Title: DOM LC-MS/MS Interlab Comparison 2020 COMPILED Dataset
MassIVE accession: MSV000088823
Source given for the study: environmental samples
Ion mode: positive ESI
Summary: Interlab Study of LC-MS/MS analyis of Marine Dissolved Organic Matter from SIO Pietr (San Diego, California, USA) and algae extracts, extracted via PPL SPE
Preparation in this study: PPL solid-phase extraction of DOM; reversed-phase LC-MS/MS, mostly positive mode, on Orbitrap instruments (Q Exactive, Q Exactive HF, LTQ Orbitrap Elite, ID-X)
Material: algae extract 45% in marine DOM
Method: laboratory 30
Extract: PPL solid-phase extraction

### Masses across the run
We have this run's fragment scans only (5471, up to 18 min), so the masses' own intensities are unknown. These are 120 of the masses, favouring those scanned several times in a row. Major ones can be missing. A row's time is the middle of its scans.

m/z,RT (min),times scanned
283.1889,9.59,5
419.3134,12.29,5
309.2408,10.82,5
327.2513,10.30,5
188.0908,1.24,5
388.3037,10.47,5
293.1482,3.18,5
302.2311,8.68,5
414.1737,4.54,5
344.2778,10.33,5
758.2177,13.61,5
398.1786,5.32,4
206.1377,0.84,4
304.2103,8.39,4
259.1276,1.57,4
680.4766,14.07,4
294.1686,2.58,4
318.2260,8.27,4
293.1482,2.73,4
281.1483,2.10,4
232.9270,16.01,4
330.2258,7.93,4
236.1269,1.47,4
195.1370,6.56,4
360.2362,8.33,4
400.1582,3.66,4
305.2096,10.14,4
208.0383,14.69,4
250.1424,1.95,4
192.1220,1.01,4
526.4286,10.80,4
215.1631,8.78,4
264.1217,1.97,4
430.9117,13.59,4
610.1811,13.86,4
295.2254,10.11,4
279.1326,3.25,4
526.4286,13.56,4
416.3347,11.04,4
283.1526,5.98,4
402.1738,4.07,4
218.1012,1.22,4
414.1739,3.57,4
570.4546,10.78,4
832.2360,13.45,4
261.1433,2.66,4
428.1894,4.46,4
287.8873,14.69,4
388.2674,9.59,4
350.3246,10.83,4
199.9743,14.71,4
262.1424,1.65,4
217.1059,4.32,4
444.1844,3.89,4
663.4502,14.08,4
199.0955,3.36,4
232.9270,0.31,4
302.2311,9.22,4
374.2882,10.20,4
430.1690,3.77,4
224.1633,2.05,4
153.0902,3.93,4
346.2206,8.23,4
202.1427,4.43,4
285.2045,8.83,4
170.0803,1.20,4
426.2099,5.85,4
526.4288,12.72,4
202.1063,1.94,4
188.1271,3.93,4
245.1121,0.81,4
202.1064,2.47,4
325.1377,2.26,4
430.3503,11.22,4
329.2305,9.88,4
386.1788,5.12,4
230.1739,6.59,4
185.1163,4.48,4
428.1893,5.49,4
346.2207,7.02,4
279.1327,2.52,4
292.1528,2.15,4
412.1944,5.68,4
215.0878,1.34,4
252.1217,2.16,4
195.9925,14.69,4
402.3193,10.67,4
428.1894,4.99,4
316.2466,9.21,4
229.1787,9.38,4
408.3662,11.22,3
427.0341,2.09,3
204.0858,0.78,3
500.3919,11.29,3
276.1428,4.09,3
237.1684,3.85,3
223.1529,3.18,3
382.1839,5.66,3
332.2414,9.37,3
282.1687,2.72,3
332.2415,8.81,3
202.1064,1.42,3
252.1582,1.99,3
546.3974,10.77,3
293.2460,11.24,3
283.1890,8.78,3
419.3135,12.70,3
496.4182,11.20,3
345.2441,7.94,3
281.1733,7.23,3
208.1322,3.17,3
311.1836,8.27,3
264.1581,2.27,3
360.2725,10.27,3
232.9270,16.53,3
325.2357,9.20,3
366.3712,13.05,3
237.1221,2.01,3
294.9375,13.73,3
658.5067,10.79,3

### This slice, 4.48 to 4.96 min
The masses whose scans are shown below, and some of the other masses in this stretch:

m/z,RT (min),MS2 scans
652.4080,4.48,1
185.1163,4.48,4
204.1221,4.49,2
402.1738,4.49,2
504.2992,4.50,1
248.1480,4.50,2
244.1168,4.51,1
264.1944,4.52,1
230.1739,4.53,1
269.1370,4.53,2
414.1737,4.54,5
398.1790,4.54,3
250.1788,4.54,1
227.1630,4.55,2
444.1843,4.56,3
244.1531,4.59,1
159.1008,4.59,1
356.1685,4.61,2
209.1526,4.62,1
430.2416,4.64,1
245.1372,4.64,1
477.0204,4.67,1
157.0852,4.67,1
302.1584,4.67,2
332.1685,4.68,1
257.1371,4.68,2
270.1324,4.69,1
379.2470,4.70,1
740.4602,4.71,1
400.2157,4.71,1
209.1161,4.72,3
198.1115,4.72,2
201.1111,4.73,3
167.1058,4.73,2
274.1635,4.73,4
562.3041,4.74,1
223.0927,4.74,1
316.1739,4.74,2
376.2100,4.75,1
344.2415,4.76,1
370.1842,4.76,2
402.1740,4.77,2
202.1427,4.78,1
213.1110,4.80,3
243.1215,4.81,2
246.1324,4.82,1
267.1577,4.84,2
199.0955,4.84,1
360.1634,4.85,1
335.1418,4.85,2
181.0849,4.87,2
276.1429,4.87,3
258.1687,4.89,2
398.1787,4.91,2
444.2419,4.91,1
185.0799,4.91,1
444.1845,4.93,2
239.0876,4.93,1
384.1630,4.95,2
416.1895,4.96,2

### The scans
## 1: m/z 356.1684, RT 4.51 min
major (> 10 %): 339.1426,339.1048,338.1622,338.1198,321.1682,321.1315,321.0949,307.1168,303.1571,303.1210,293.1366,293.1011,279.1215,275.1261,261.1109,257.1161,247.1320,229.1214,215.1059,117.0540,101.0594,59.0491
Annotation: Likely formula C17H22O7 ([M+NH4]+, ion C17H26NO7+).
Annotated peaks: m/z 339.1426 C17H23O7+ (loss of NH3); m/z 321.1315 C17H21O6+ (loss of H2O + NH3); m/z 307.1168 C16H19O6+; m/z 303.1210 C17H19O5+ (loss of 2 H2O + NH3); m/z 293.1366 C16H21O5+ (loss of CH5NO2); m/z 293.1011 C15H17O6+; m/z 279.1215 C15H19O5+ (loss of C2H7NO2); m/z 275.1261 C16H19O4+; m/z 261.1109 C15H17O4+; m/z 257.1161 C16H17O3+; m/z 247.1320 C15H19O3+ (loss of C2H7NO4); m/z 229.1214 C15H17O2+; m/z 215.1059 C14H15O2+; m/z 117.0540 C5H9O3+; m/z 101.0594 C5H9O2+; m/z 59.0491 C3H7O+

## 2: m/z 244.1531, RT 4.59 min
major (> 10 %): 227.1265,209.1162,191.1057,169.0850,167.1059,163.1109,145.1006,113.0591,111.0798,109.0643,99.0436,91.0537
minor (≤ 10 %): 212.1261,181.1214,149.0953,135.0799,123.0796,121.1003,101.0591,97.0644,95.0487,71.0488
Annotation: The ion is C12H22NO4+.
Annotated peaks: m/z 227.1265 C12H19O4+ (loss of NH3); m/z 212.1261 C11H18NO3+ (loss of CH4O); m/z 209.1162 C12H17O3+ (loss of H2O + NH3); m/z 191.1057 C12H15O2+ (loss of 2 H2O + NH3); m/z 181.1214 C11H17O2+ (loss of CH5NO2); m/z 169.0850 C9H13O3+ (loss of C3H9NO); m/z 167.1059 C10H15O2+ (loss of C2H7NO2); m/z 163.1109 C11H15O+; m/z 149.0953 C10H13O+; m/z 145.1006 C11H13+; m/z 135.0799 C9H11O+; m/z 123.0796 C8H11O+ (loss of C4H11NO3); m/z 121.1003 C9H13+ (loss of C3H9NO4); m/z 113.0591 C6H9O2+ (loss of C6H13NO2); m/z 111.0798 C7H11O+ (loss of C5H11NO3); m/z 109.0643 C7H9O+ (loss of C5H13NO3); m/z 101.0591 C5H9O2+ (loss of C7H13NO2); m/z 99.0436 C5H7O2+ (loss of C7H15NO2); m/z 97.0644 C6H9O+ (loss of C6H13NO3); m/z 95.0487 C6H7O+ (loss of C6H15NO3); m/z 91.0537 C7H7+; m/z 71.0488 C4H7O+ (loss of C8H15NO3)

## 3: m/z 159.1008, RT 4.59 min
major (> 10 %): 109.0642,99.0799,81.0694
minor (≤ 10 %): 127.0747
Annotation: Likely formula C8H14O3 ([M+H]+, ion C8H15O3+).
Annotated peaks: m/z 127.0747 C7H11O2+ (loss of CH4O); m/z 109.0642 C7H9O+; m/z 99.0799 C6H11O+ (loss of C2H4O2); m/z 81.0694 C6H9+ (loss of C2H6O3)

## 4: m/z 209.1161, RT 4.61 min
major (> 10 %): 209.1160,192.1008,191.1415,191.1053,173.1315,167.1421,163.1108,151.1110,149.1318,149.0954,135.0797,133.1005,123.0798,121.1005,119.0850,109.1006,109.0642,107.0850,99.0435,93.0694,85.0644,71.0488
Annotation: The ion is C12H17O3+.
Annotated peaks: m/z 209.1160 precursor; m/z 191.1053 C12H15O2+ (loss of H2O); m/z 163.1108 C11H15O+ (loss of CH2O2); m/z 151.1110 C10H15O+ (loss of C2H2O2); m/z 149.0954 C10H13O+ (loss of C2H4O2); m/z 135.0797 C9H11O+ (loss of C3H6O2); m/z 133.1005 C10H13+ (loss of C2H4O3); m/z 123.0798 C8H11O+ (loss of C4H6O2); m/z 121.1005 C9H13+ (loss of C3H4O3); m/z 119.0850 C9H11+ (loss of C3H6O3); m/z 109.1006 C8H13+ (loss of C4H4O3); m/z 109.0642 C7H9O+ (loss of C5H8O2); m/z 107.0850 C8H11+ (loss of C4H6O3); m/z 99.0435 C5H7O2+ (loss of C7H10O); m/z 93.0694 C7H9+ (loss of C5H8O3); m/z 85.0644 C5H9O+ (loss of C7H8O2); m/z 71.0488 C4H7O+ (loss of C8H10O2)

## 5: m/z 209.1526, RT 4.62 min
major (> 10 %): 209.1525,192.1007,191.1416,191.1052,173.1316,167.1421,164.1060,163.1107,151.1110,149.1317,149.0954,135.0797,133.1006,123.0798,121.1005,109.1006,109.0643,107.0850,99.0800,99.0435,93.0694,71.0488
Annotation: The ion is C13H21O2+.
Annotated peaks: m/z 209.1525 precursor; m/z 191.1416 C13H19O+ (loss of H2O); m/z 173.1316 C13H17+ (loss of 2 H2O); m/z 167.1421 C11H19O+ (loss of C2H2O); m/z 163.1107 C11H15O+ (loss of C2H6O); m/z 151.1110 C10H15O+ (loss of C3H6O); m/z 149.1317 C11H17+ (loss of C2H4O2); m/z 149.0954 C10H13O+ (loss of C3H8O); m/z 135.0797 C9H11O+ (loss of C4H10O); m/z 133.1006 C10H13+ (loss of C3H8O2); m/z 123.0798 C8H11O+ (loss of C5H10O); m/z 121.1005 C9H13+ (loss of C4H8O2); m/z 109.1006 C8H13+ (loss of C5H8O2); m/z 109.0643 C7H9O+ (loss of C6H12O); m/z 107.0850 C8H11+ (loss of C5H10O2); m/z 99.0800 C6H11O+ (loss of C7H10O); m/z 99.0435 C5H7O2+ (loss of C8H14); m/z 93.0694 C7H9+ (loss of C6H12O2); m/z 71.0488 C4H7O+ (loss of C9H14O)

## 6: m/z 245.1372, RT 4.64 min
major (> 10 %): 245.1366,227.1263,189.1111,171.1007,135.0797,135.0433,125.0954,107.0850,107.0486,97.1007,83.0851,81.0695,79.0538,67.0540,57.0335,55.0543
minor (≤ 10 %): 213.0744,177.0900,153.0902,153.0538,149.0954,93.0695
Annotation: The ion is C12H21O5+.
Annotated peaks: m/z 245.1366 precursor; m/z 227.1263 C12H19O4+ (loss of H2O); m/z 189.1111 C9H17O4+ (loss of C3H4O); m/z 177.0900 C11H13O2+; m/z 171.1007 C9H15O3+ (loss of C3H6O2); m/z 153.0902 C9H13O2+ (loss of C3H8O3); m/z 149.0954 C10H13O+; m/z 135.0797 C9H11O+; m/z 125.0954 C8H13O+ (loss of C4H8O4); m/z 107.0850 C8H11+ (loss of C4H10O5); m/z 107.0486 C7H7O+; m/z 97.1007 C7H13+ (loss of C5H8O5); m/z 93.0695 C7H9+ (loss of C5H12O5); m/z 83.0851 C6H11+ (loss of C6H10O5); m/z 81.0695 C6H9+ (loss of C6H12O5); m/z 79.0538 C6H7+ (loss of C6H14O5); m/z 67.0540 C5H7+ (loss of C7H14O5); m/z 57.0335 C3H5O+ (loss of C9H16O4); m/z 55.0543 C4H7+ (loss of C8H14O5)

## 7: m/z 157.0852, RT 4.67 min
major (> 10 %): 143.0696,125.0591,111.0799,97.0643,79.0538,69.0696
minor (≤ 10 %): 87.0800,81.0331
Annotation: The ion is C8H13O3+.
Annotated peaks: m/z 143.0696 C7H11O3+ (loss of CH2); m/z 125.0591 C7H9O2+ (loss of CH4O); m/z 111.0799 C7H11O+ (loss of CH2O2); m/z 97.0643 C6H9O+ (loss of C2H4O2); m/z 87.0800 C5H11O+ (loss of C3H2O2); m/z 81.0331 C5H5O+ (loss of C3H8O2); m/z 79.0538 C6H7+ (loss of C2H6O3); m/z 69.0696 C5H9+ (loss of C3H4O3)

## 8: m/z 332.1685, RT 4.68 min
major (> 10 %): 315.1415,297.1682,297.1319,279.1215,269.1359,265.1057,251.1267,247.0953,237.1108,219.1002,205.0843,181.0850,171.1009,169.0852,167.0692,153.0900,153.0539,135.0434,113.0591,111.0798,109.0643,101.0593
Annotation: Likely formula C15H22O7 ([M+NH4]+, ion C15H26NO7+).
Annotated peaks: m/z 315.1415 C15H23O7+ (loss of NH3); m/z 297.1319 C15H21O6+ (loss of H2O + NH3); m/z 279.1215 C15H19O5+ (loss of 2 H2O + NH3); m/z 265.1057 C14H17O5+; m/z 251.1267 C14H19O4+; m/z 247.0953 C14H15O4+; m/z 237.1108 C13H17O4+; m/z 219.1002 C13H15O3+; m/z 205.0843 C12H13O3+; m/z 181.0850 C10H13O3+ (loss of C5H13NO4); m/z 171.1009 C9H15O3+ (loss of C6H11NO4); m/z 169.0852 C9H13O3+ (loss of C6H13NO4); m/z 167.0692 C9H11O3+ (loss of C6H15NO4); m/z 153.0900 C9H13O2+ (loss of C6H13NO5); m/z 153.0539 C8H9O3+ (loss of C7H17NO4); m/z 135.0434 C8H7O2+; m/z 113.0591 C6H9O2+; m/z 111.0798 C7H11O+; m/z 109.0643 C7H9O+; m/z 101.0593 C5H9O2+

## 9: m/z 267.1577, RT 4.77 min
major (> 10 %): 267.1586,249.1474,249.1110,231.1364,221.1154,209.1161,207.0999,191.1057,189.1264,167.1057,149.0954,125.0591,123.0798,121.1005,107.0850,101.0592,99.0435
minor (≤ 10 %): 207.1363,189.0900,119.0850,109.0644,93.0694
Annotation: The ion is C15H23O4+.
Annotated peaks: m/z 267.1586 precursor; m/z 249.1474 C15H21O3+ (loss of H2O); m/z 231.1364 C15H19O2+ (loss of 2 H2O); m/z 221.1154 C13H17O3+ (loss of C2H6O); m/z 209.1161 C12H17O3+ (loss of C3H6O); m/z 207.1363 C13H19O2+ (loss of C2H4O2); m/z 207.0999 C12H15O3+ (loss of C3H8O); m/z 191.1057 C12H15O2+ (loss of C3H8O2); m/z 189.1264 C13H17O+ (loss of C2H6O3); m/z 189.0900 C12H13O2+; m/z 167.1057 C10H15O2+ (loss of C5H8O2); m/z 149.0954 C10H13O+ (loss of C5H10O3); m/z 125.0591 C7H9O2+ (loss of C8H14O2); m/z 123.0798 C8H11O+ (loss of C7H12O3); m/z 121.1005 C9H13+ (loss of C6H10O4); m/z 119.0850 C9H11+ (loss of C6H12O4); m/z 109.0644 C7H9O+ (loss of C8H14O3); m/z 107.0850 C8H11+ (loss of C7H12O4); m/z 101.0592 C5H9O2+ (loss of C10H14O2); m/z 99.0435 C5H7O2+ (loss of C10H16O2); m/z 93.0694 C7H9+ (loss of C8H14O4)

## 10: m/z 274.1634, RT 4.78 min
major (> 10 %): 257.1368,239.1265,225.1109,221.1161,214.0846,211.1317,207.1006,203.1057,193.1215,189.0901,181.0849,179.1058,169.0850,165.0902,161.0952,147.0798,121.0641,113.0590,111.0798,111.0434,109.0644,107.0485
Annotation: The ion is C13H24NO5+.
Annotated peaks: m/z 257.1368 C13H21O5+ (loss of NH3); m/z 239.1265 C13H19O4+ (loss of H2O + NH3); m/z 225.1109 C12H17O4+; m/z 221.1161 C13H17O3+ (loss of 2 H2O + NH3); m/z 211.1317 C12H19O3+ (loss of CH5NO2); m/z 207.1006 C12H15O3+; m/z 203.1057 C13H15O2+; m/z 193.1215 C12H17O2+; m/z 189.0901 C12H13O2+; m/z 181.0849 C10H13O3+; m/z 179.1058 C11H15O2+; m/z 169.0850 C9H13O3+ (loss of C4H11NO2); m/z 165.0902 C10H13O2+; m/z 161.0952 C11H13O+; m/z 147.0798 C10H11O+; m/z 121.0641 C8H9O+; m/z 113.0590 C6H9O2+ (loss of C7H15NO3); m/z 111.0798 C7H11O+ (loss of C6H13NO4); m/z 111.0434 C6H7O2+ (loss of C7H17NO3); m/z 109.0644 C7H9O+ (loss of C6H15NO4); m/z 107.0485 C7H7O+

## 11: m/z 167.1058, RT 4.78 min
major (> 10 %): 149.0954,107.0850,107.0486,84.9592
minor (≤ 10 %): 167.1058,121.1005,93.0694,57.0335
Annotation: The ion is C10H15O2+. May be an in-source fragment.
Annotated peaks: m/z 167.1058 precursor; m/z 149.0954 C10H13O+ (loss of H2O); m/z 121.1005 C9H13+ (loss of CH2O2); m/z 107.0850 C8H11+ (loss of C2H4O2); m/z 107.0486 C7H7O+ (loss of C3H8O); m/z 93.0694 C7H9+ (loss of C3H6O2); m/z 57.0335 C3H5O+ (loss of C7H10O)

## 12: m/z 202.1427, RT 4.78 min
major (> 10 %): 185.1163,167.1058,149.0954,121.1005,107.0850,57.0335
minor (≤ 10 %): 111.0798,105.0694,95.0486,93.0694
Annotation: Likely formula C10H16O3 ([M+NH4]+, ion C10H20NO3+). Class: Lactones.
Ranked candidates for C10H16O3 [M+NH4]+: CC(=O)CCCCC1CCC(=O)O1 (in silico) (17%); CC(=O)CCC1CC(=O)OC1(C)C (3%); 6,6-dimethyl-5-(2-oxopropyl)oxan-2-one, CC(=O)CC1CCC(=O)OC1(C)C (3%); none of these (77%)
Annotated peaks: m/z 185.1163 C10H17O3+ (loss of NH3); m/z 167.1058 C10H15O2+ (loss of H2O + NH3); m/z 149.0954 C10H13O+ (loss of 2 H2O + NH3); m/z 121.1005 C9H13+; m/z 111.0798 C7H11O+ (loss of C3H9NO2); m/z 107.0850 C8H11+; m/z 105.0694 C8H9+; m/z 95.0486 C6H7O+; m/z 93.0694 C7H9+; m/z 57.0335 C3H5O+ (loss of C7H15NO2)

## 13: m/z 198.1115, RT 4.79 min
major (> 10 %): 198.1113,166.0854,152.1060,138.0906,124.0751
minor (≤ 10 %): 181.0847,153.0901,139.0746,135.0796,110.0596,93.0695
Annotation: Likely formula C10H15NO3 ([M+H]+, ion C10H16NO3+).
Annotated peaks: m/z 198.1113 precursor; m/z 181.0847 C10H13O3+ (loss of NH3); m/z 166.0854 C9H12NO2+ (loss of CH4O); m/z 153.0901 C9H13O2+ (loss of CH3NO); m/z 152.1060 C9H14NO+ (loss of CH2O2); m/z 139.0746 C8H11O2+ (loss of C2H5NO); m/z 138.0906 C8H12NO+ (loss of C2H4O2); m/z 135.0796 C9H11O+ (loss of CH5NO2); m/z 124.0751 C7H10NO+ (loss of C3H6O2); m/z 110.0596 C6H8NO+ (loss of C4H8O2); m/z 93.0695 C7H9+ (loss of C3H7NO3)

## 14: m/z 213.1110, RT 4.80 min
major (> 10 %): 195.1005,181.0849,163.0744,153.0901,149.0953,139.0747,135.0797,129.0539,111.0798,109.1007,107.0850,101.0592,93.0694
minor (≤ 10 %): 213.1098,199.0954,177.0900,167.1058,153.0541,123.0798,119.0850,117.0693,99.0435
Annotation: The ion is C11H17O4+.
Annotated peaks: m/z 213.1098 precursor; m/z 199.0954 C10H15O4+ (loss of CH2); m/z 195.1005 C11H15O3+ (loss of H2O); m/z 181.0849 C10H13O3+ (loss of CH4O); m/z 177.0900 C11H13O2+ (loss of 2 H2O); m/z 167.1058 C10H15O2+ (loss of CH2O2); m/z 163.0744 C10H11O2+; m/z 153.0901 C9H13O2+ (loss of C2H4O2); m/z 153.0541 C8H9O3+ (loss of C3H8O); m/z 149.0953 C10H13O+ (loss of CH2O2 + H2O); m/z 139.0747 C8H11O2+ (loss of C3H6O2); m/z 135.0797 C9H11O+ (loss of C2H6O3); m/z 129.0539 C6H9O3+ (loss of C5H8O); m/z 123.0798 C8H11O+ (loss of C3H6O3); m/z 119.0850 C9H11+ (loss of C2H6O4); m/z 117.0693 C9H9+; m/z 111.0798 C7H11O+ (loss of C4H6O3); m/z 109.1007 C8H13+ (loss of C3H4O4); m/z 107.0850 C8H11+ (loss of C3H6O4); m/z 101.0592 C5H9O2+ (loss of C6H8O2); m/z 99.0435 C5H7O2+ (loss of C6H10O2); m/z 93.0694 C7H9+ (loss of C4H8O4)

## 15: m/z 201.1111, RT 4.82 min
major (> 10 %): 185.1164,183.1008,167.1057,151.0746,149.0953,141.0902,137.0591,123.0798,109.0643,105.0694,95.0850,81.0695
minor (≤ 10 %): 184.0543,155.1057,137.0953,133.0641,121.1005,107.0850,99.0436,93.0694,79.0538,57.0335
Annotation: The ion is C10H17O4+.
Annotated peaks: m/z 183.1008 C10H15O3+ (loss of H2O); m/z 155.1057 C9H15O2+ (loss of CH2O2); m/z 151.0746 C9H11O2+; m/z 141.0902 C8H13O2+ (loss of C2H4O2); m/z 137.0953 C9H13O+ (loss of CH2O2 + H2O); m/z 137.0591 C8H9O2+; m/z 133.0641 C9H9O+; m/z 123.0798 C8H11O+ (loss of C2H6O3); m/z 121.1005 C9H13+ (loss of CH4O4); m/z 109.0643 C7H9O+ (loss of C3H8O3); m/z 107.0850 C8H11+ (loss of C2H6O4); m/z 105.0694 C8H9+; m/z 99.0436 C5H7O2+ (loss of C5H10O2); m/z 95.0850 C7H11+ (loss of C3H6O4); m/z 93.0694 C7H9+ (loss of C3H8O4); m/z 81.0695 C6H9+ (loss of C4H8O4); m/z 79.0538 C6H7+ (loss of C4H10O4); m/z 57.0335 C3H5O+ (loss of C7H12O3)

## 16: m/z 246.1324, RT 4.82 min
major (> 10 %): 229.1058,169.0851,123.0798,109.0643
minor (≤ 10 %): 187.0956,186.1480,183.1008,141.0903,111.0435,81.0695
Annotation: Likely formula C11H16O5 ([M+NH4]+, ion C11H20NO5+).
Annotated peaks: m/z 229.1058 C11H17O5+ (loss of NH3); m/z 187.0956 C9H15O4+ (loss of C2H5NO); m/z 183.1008 C10H15O3+ (loss of CH5NO2); m/z 169.0851 C9H13O3+ (loss of C2H7NO2); m/z 141.0903 C8H13O2+ (loss of C3H7NO3); m/z 123.0798 C8H11O+ (loss of C3H9NO4); m/z 111.0435 C6H7O2+ (loss of C5H13NO3); m/z 109.0643 C7H9O+ (loss of C4H11NO4); m/z 81.0695 C6H9+ (loss of C5H11NO5)

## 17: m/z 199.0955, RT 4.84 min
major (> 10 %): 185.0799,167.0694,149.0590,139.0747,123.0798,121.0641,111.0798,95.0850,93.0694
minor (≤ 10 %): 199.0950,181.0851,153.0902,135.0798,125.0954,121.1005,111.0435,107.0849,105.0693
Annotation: The ion is C10H15O4+.
Annotated peaks: m/z 199.0950 precursor; m/z 185.0799 C9H13O4+ (loss of CH2); m/z 181.0851 C10H13O3+ (loss of H2O); m/z 167.0694 C9H11O3+ (loss of CH4O); m/z 153.0902 C9H13O2+ (loss of CH2O2); m/z 149.0590 C9H9O2+; m/z 139.0747 C8H11O2+ (loss of C2H4O2); m/z 135.0798 C9H11O+ (loss of CH2O2 + H2O); m/z 125.0954 C8H13O+ (loss of C2H2O3); m/z 123.0798 C8H11O+ (loss of C2H4O3); m/z 121.1005 C9H13+ (loss of CH2O4); m/z 121.0641 C8H9O+ (loss of C2H6O3); m/z 111.0798 C7H11O+ (loss of C3H4O3); m/z 111.0435 C6H7O2+ (loss of C4H8O2); m/z 107.0849 C8H11+ (loss of C2H4O4); m/z 105.0693 C8H9+ (loss of C2H6O4); m/z 95.0850 C7H11+ (loss of C3H4O4); m/z 93.0694 C7H9+ (loss of C3H6O4)

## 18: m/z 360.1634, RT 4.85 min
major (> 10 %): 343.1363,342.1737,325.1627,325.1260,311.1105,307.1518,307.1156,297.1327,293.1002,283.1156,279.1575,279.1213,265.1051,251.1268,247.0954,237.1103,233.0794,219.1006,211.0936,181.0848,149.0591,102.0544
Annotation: The ion is C16H26NO8+.
Annotated peaks: m/z 343.1363 C16H23O8+ (loss of NH3); m/z 325.1260 C16H21O7+ (loss of H2O + NH3); m/z 311.1105 C15H19O7+; m/z 307.1156 C16H19O6+ (loss of 2 H2O + NH3); m/z 297.1327 C15H21O6+ (loss of CH5NO2); m/z 293.1002 C15H17O6+; m/z 283.1156 C14H19O6+ (loss of C2H7NO2); m/z 279.1213 C15H19O5+; m/z 265.1051 C14H17O5+; m/z 251.1268 C14H19O4+ (loss of C2H7NO4); m/z 247.0954 C14H15O4+; m/z 237.1103 C13H17O4+ (loss of C3H9NO4); m/z 233.0794 C13H13O4+; m/z 219.1006 C13H15O3+; m/z 181.0848 C10H13O3+ (loss of C6H13NO5); m/z 149.0591 C9H9O2+

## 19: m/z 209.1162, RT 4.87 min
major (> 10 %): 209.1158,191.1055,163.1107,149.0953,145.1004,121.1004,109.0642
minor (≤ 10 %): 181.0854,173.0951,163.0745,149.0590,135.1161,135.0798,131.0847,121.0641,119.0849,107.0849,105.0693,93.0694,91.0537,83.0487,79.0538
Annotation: The ion is C12H17O3+.
Annotated peaks: m/z 209.1158 precursor; m/z 191.1055 C12H15O2+ (loss of H2O); m/z 181.0854 C10H13O3+ (loss of C2H4); m/z 173.0951 C12H13O+ (loss of 2 H2O); m/z 163.1107 C11H15O+ (loss of CH2O2); m/z 163.0745 C10H11O2+ (loss of C2H6O); m/z 149.0953 C10H13O+ (loss of C2H4O2); m/z 149.0590 C9H9O2+ (loss of C3H8O); m/z 145.1004 C11H13+ (loss of CH2O2 + H2O); m/z 135.1161 C10H15+ (loss of C2H2O3); m/z 135.0798 C9H11O+ (loss of C3H6O2); m/z 131.0847 C10H11+ (loss of C2H6O3); m/z 121.1004 C9H13+ (loss of C3H4O3); m/z 121.0641 C8H9O+ (loss of C4H8O2); m/z 119.0849 C9H11+ (loss of C3H6O3); m/z 109.0642 C7H9O+ (loss of C5H8O2); m/z 107.0849 C8H11+ (loss of C4H6O3); m/z 105.0693 C8H9+ (loss of C4H8O3); m/z 93.0694 C7H9+ (loss of C5H8O3); m/z 91.0537 C7H7+ (loss of C5H10O3); m/z 83.0487 C5H7O+ (loss of C7H10O2); m/z 79.0538 C6H7+ (loss of C6H10O3)

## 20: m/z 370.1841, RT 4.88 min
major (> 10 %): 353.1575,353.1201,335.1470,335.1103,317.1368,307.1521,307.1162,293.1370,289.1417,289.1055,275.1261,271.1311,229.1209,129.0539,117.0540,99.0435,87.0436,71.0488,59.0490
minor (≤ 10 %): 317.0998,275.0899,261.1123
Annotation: Likely formula C18H24O7 ([M+NH4]+, ion C18H28NO7+).
Annotated peaks: m/z 353.1575 C18H25O7+ (loss of NH3); m/z 335.1470 C18H23O6+ (loss of H2O + NH3); m/z 317.1368 C18H21O5+ (loss of 2 H2O + NH3); m/z 307.1521 C17H23O5+ (loss of CH5NO2); m/z 307.1162 C16H19O6+; m/z 293.1370 C16H21O5+ (loss of C2H7NO2); m/z 289.1417 C17H21O4+; m/z 289.1055 C16H17O5+; m/z 275.1261 C16H19O4+; m/z 275.0899 C15H15O5+; m/z 271.1311 C17H19O3+; m/z 229.1209 C15H17O2+; m/z 129.0539 C6H9O3+; m/z 117.0540 C5H9O3+; m/z 99.0435 C5H7O2+; m/z 87.0436 C4H7O2+; m/z 71.0488 C4H7O+; m/z 59.0490 C3H7O+

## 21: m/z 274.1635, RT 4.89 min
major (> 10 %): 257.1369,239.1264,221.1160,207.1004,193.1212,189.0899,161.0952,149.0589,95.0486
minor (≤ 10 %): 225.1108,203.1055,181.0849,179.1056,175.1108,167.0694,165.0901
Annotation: The ion is C13H24NO5+.
Annotated peaks: m/z 257.1369 C13H21O5+ (loss of NH3); m/z 239.1264 C13H19O4+ (loss of H2O + NH3); m/z 225.1108 C12H17O4+; m/z 221.1160 C13H17O3+ (loss of 2 H2O + NH3); m/z 207.1004 C12H15O3+; m/z 203.1055 C13H15O2+; m/z 193.1212 C12H17O2+; m/z 189.0899 C12H13O2+; m/z 181.0849 C10H13O3+; m/z 179.1056 C11H15O2+; m/z 175.1108 C12H15O+; m/z 165.0901 C10H13O2+; m/z 161.0952 C11H13O+; m/z 149.0589 C9H9O2+; m/z 95.0486 C6H7O+ (loss of C7H17NO4)

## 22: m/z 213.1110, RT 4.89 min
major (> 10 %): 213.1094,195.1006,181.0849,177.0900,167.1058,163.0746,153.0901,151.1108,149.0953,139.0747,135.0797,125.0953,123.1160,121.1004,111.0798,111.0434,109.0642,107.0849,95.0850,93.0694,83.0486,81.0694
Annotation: The ion is C11H17O4+.
Annotated peaks: m/z 213.1094 precursor; m/z 195.1006 C11H15O3+ (loss of H2O); m/z 181.0849 C10H13O3+ (loss of CH4O); m/z 177.0900 C11H13O2+ (loss of 2 H2O); m/z 167.1058 C10H15O2+ (loss of CH2O2); m/z 163.0746 C10H11O2+; m/z 153.0901 C9H13O2+ (loss of C2H4O2); m/z 151.1108 C10H15O+ (loss of CH2O3); m/z 149.0953 C10H13O+ (loss of CH2O2 + H2O); m/z 139.0747 C8H11O2+ (loss of C3H6O2); m/z 135.0797 C9H11O+ (loss of C2H6O3); m/z 125.0953 C8H13O+ (loss of C3H4O3); m/z 123.1160 C9H15+ (loss of C2H2O4); m/z 121.1004 C9H13+ (loss of C2H4O4); m/z 111.0798 C7H11O+ (loss of C4H6O3); m/z 111.0434 C6H7O2+ (loss of C5H10O2); m/z 109.0642 C7H9O+ (loss of C4H8O3); m/z 107.0849 C8H11+ (loss of C3H6O4); m/z 95.0850 C7H11+ (loss of C4H6O4); m/z 93.0694 C7H9+ (loss of C4H8O4); m/z 83.0486 C5H7O+ (loss of C6H10O3); m/z 81.0694 C6H9+ (loss of C5H8O4)

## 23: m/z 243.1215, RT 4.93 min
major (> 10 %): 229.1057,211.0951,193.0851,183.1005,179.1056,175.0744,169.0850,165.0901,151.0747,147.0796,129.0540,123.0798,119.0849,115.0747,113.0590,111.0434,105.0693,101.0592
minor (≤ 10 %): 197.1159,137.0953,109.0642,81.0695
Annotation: The ion is C12H19O5+.
Annotated peaks: m/z 229.1057 C11H17O5+ (loss of CH2); m/z 211.0951 C11H15O4+ (loss of CH4O); m/z 197.1159 C11H17O3+ (loss of CH2O2); m/z 193.0851 C11H13O3+; m/z 183.1005 C10H15O3+ (loss of C2H4O2); m/z 179.1056 C11H15O2+ (loss of CH2O2 + H2O); m/z 175.0744 C11H11O2+; m/z 169.0850 C9H13O3+ (loss of C3H6O2); m/z 165.0901 C10H13O2+ (loss of C2H6O3); m/z 151.0747 C9H11O2+ (loss of C3H8O3); m/z 147.0796 C10H11O+; m/z 137.0953 C9H13O+ (loss of C3H6O4); m/z 129.0540 C6H9O3+ (loss of C6H10O2); m/z 123.0798 C8H11O+ (loss of C4H8O4); m/z 119.0849 C9H11+ (loss of C3H8O5); m/z 115.0747 C6H11O2+ (loss of C6H8O3); m/z 113.0590 C6H9O2+ (loss of C6H10O3); m/z 111.0434 C6H7O2+ (loss of C6H12O3); m/z 109.0642 C7H9O+ (loss of C5H10O4); m/z 105.0693 C8H9+ (loss of C4H10O5); m/z 101.0592 C5H9O2+ (loss of C7H10O3); m/z 81.0695 C6H9+ (loss of C6H10O5)

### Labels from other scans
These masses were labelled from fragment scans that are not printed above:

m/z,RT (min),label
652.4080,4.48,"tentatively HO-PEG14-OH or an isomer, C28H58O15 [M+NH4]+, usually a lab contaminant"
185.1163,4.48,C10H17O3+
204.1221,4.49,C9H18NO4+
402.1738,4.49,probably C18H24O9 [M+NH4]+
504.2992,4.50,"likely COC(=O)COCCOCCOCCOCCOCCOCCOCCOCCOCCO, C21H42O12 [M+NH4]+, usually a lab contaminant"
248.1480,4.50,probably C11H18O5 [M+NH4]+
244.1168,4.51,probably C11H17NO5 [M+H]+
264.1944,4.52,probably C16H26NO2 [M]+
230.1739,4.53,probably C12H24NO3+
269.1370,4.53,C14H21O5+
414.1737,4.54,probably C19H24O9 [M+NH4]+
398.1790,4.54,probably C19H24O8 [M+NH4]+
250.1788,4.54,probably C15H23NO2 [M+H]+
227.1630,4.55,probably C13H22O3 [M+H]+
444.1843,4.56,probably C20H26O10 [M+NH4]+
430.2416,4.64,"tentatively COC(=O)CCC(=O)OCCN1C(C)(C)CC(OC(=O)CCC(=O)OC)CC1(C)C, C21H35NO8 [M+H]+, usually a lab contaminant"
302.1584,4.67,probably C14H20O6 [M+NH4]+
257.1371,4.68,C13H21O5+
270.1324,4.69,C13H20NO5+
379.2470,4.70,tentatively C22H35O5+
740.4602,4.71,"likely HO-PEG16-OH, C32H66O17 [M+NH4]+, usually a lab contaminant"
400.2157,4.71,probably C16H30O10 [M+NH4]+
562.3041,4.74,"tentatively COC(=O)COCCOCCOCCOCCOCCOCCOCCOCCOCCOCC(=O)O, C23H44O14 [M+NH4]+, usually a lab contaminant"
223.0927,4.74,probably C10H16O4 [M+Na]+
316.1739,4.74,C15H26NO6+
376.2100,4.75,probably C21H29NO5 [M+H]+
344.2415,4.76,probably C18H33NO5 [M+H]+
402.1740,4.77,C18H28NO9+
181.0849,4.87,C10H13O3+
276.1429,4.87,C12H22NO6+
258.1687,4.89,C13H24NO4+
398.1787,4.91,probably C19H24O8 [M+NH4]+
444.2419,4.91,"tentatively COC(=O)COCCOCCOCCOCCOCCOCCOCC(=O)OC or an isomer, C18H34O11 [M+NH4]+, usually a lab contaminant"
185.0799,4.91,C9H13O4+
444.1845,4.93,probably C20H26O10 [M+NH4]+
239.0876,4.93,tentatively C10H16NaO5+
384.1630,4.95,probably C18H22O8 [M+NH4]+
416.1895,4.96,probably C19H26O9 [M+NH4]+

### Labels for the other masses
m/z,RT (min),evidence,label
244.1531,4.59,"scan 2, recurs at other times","C12H22NO4+ (perhaps background, or a peak's tail)"
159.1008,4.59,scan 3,probably C8H14O3 [M+H]+
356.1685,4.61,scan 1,probably C17H22O7 [M+NH4]+
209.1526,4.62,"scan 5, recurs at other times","C13H21O2+ (perhaps background, or a peak's tail)"
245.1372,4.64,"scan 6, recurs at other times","C12H21O5+ (perhaps background, or a peak's tail)"
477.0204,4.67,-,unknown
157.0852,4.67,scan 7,C8H13O3+
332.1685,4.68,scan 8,probably C15H22O7 [M+NH4]+
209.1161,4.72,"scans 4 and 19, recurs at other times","C12H17O3+ (perhaps background, or a peak's tail)"
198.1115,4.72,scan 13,probably C10H15NO3 [M+H]+
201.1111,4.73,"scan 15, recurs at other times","C10H17O4+ (perhaps background, or a peak's tail)"
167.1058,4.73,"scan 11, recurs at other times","C10H15O2+ (perhaps background, or a peak's tail)"
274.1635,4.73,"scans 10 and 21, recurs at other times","C13H24NO5+ (perhaps background, or a peak's tail)"
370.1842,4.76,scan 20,probably C18H24O7 [M+NH4]+
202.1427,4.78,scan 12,probably C10H16O3 [M+NH4]+
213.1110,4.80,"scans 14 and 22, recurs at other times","C11H17O4+ (perhaps background, or a peak's tail)"
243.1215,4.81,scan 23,C12H19O5+
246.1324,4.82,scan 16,probably C11H16O5 [M+NH4]+
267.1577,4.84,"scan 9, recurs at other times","C15H23O4+ (perhaps background, or a peak's tail)"
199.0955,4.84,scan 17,C10H15O4+
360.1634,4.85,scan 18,C16H26NO8+
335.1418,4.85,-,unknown